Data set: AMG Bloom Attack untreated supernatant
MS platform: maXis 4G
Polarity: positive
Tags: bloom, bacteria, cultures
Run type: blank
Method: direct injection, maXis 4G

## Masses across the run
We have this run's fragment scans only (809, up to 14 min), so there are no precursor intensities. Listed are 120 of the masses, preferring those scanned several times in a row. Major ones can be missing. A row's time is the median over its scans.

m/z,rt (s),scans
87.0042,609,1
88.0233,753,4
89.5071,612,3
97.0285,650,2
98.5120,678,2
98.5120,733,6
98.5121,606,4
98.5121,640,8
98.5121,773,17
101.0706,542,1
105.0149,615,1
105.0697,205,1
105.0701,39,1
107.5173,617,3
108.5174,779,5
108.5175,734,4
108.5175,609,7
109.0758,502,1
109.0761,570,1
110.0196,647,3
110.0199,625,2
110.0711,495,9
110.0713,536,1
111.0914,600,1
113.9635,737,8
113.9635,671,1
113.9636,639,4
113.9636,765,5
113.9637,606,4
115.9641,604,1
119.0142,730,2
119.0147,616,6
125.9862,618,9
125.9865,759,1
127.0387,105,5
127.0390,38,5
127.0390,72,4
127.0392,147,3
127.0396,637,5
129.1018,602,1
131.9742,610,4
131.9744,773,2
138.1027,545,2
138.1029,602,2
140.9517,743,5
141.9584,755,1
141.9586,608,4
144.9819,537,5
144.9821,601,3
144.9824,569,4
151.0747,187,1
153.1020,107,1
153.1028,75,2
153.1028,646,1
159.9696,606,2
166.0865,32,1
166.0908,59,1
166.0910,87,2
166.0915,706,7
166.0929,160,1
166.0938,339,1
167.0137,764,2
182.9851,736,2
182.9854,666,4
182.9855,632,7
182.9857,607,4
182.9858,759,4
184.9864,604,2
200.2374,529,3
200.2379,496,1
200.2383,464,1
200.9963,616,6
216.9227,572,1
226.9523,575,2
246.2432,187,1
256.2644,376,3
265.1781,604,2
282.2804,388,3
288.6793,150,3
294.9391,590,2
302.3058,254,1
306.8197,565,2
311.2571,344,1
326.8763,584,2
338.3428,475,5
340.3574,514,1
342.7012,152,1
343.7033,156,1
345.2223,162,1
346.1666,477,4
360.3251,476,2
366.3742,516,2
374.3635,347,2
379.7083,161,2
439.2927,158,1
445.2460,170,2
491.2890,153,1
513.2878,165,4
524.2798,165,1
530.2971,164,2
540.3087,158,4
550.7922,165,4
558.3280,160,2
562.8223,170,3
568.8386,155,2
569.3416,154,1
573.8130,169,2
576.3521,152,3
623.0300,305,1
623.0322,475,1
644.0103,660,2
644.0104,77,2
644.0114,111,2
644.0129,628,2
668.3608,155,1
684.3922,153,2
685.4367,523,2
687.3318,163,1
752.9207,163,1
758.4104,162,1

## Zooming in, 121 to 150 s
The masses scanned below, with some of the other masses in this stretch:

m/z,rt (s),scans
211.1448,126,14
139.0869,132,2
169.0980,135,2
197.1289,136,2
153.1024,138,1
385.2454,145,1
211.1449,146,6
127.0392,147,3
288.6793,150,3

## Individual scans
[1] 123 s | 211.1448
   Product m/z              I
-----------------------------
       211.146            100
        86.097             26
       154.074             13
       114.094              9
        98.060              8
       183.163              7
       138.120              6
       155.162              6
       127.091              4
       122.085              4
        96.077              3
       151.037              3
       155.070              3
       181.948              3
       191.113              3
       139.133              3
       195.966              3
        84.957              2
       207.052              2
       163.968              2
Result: Assigned product ions: 98.060 C5H8NO+, 86.097 C5H12N+. C11H19N2O2+; most likely C11H18N2O2 as [M+H]+. No structure assigned.

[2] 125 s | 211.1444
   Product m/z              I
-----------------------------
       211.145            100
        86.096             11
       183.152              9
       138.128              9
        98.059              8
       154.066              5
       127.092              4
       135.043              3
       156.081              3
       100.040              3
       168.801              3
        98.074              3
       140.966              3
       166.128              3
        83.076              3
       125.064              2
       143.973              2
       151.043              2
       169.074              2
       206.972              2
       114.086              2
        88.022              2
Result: Fragment formulas: 138.128 C9H16N+, 100.040 C4H6NO2+, 86.096 C5H12N+. Tentatively Cyclo(proline-leucine), CC(C)CC1NC(=O)C2CCCN2C1=O or a related isomer (C11H18N2O2, [M+H]+).

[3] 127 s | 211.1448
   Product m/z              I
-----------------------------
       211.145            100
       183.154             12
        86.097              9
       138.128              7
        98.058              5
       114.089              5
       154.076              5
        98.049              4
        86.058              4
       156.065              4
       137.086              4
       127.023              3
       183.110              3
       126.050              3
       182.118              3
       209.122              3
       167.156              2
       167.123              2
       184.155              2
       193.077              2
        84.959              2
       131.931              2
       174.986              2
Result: Ion formula C11H19N2O2+; adduct and structure open.

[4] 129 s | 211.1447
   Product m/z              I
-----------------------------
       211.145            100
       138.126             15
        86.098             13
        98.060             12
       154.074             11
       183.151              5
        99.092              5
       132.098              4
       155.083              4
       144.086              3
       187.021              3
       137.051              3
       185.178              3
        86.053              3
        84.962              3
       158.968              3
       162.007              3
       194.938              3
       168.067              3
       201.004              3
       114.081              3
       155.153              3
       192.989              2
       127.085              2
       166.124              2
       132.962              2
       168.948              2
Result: Losses from the precursor: CO to 183.151, CH3NO to 166.124, C4H8 to 155.083. Assigned product ions: 99.092 C5H11N2+, 98.060 C5H8NO+, 86.098 C5H12N+. Ion formula C11H19N2O2+; adduct and structure open.

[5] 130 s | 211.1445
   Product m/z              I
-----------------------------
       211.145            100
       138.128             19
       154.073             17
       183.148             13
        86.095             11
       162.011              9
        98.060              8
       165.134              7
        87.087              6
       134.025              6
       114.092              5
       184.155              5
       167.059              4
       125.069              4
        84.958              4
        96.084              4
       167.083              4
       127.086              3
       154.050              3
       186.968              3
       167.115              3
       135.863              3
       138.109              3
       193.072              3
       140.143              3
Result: Assigned product ions: 138.128 C9H16N+, 98.060 C5H8NO+. Tentatively Cyclo(proline-leucine), CC(C)CC1NC(=O)C2CCCN2C1=O or a related isomer (C11H18N2O2, [M+H]+).

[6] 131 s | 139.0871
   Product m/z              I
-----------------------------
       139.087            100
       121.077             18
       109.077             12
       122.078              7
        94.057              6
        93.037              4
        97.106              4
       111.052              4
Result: Losses from the precursor: H2O to 121.077, CH2O to 109.077. Ion formula C7H11N2O+; adduct and structure open. This scan alone may not settle the call.

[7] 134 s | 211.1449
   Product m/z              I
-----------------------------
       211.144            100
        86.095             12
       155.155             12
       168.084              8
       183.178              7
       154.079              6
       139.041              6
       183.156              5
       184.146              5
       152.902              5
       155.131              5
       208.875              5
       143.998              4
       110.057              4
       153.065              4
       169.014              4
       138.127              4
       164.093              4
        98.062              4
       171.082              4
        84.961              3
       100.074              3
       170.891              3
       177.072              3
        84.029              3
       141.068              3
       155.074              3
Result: Peaks explained: 155.155 C9H19N2+, 153.065 C7H9N2O2+, 138.127 C9H16N+. C11H19N2O2+; most likely C11H18N2O2 as [M+H]+. No structure assigned.

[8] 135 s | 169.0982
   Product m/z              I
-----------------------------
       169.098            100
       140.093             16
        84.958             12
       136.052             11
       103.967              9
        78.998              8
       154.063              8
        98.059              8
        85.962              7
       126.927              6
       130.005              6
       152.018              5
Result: Best ion formula, uncertain: C8H13N2O2+. Possibly formed in the source.

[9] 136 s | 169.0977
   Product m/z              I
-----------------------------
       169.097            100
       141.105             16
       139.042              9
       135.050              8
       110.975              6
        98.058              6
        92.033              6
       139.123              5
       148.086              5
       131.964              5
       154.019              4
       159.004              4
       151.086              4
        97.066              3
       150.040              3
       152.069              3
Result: Best ion formula, uncertain: C8H13N2O2+.

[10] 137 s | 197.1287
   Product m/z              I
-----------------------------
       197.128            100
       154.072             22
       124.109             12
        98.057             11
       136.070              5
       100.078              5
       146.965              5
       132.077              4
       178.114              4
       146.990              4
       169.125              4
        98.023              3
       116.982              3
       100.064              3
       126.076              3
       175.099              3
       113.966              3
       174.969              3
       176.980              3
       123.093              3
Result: Best ion formula, uncertain: C10H17N2O2+.

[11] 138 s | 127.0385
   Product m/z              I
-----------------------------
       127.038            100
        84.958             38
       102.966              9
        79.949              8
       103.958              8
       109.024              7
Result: Best ion formula, uncertain: C6H7O3+. This scan alone may not settle the call.

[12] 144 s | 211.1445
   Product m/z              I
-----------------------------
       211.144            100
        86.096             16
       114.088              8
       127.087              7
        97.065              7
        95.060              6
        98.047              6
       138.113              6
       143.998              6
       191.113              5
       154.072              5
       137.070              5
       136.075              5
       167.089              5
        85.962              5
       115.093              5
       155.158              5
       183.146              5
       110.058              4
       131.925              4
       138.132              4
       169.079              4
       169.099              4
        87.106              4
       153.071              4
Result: Assigned product ions: 127.087 C6H11N2O+, 86.096 C5H12N+. Tentatively Cyclo(proline-leucine), CC(C)CC1NC(=O)C2CCCN2C1=O or a related isomer (C11H18N2O2, [M+H]+).

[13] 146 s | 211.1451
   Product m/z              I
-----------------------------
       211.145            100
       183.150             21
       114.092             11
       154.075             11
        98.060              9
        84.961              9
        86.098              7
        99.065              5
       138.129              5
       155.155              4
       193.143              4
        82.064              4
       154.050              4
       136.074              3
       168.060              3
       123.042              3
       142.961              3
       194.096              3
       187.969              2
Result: [M+H]+ of C11H18N2O2: Cyclo(proline-leucine), CC(C)CC1NC(=O)C2CCCN2C1=O, or an isomer much like it.
Candidates for C11H18N2O2 [M+H]+, with the chance of each:
- Cyclo(proline-leucine), CC(C)CC1NC(=O)C2CCCN2C1=O 0.44
- CCCCC1NC(=O)C2CCCN2C1=O 0.06
- something else 0.50

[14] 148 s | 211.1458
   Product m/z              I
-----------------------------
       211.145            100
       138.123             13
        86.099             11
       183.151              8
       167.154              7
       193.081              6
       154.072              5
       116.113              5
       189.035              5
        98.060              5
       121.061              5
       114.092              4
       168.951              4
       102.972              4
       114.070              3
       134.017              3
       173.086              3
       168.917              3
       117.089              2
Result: Losses from the precursor: CO to 183.151, CO2 to 167.154. Best ion formula, uncertain: C11H19N2O2+.

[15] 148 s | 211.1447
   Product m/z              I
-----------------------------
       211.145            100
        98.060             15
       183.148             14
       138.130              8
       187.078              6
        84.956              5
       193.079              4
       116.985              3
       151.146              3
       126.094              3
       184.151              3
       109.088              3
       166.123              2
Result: Losses from the precursor: CO to 183.148, CH3NO to 166.123. C11H19N2O2+; most likely C11H18N2O2 as [M+H]+. No structure assigned.

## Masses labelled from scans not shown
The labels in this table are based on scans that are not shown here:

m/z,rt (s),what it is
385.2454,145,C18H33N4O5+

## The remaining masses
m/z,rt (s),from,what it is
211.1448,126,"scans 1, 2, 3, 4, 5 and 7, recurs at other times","tentatively Cyclo(proline-leucine) or an isomer, C11H18N2O2 [M+H]+ (perhaps background, or a peak's tail)"
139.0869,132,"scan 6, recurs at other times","probably C7H11N2O+ (perhaps background, or a peak's tail)"
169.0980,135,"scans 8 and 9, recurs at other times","tentatively C8H13N2O2+ (perhaps background, or a peak's tail)"
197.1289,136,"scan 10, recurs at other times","tentatively C10H17N2O2+ (perhaps background, or a peak's tail)"
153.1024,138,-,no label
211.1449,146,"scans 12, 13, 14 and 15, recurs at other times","Cyclo(proline-leucine) or an isomer, C11H18N2O2 [M+H]+ (perhaps background, or a peak's tail)"
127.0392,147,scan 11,tentatively C6H7O3+
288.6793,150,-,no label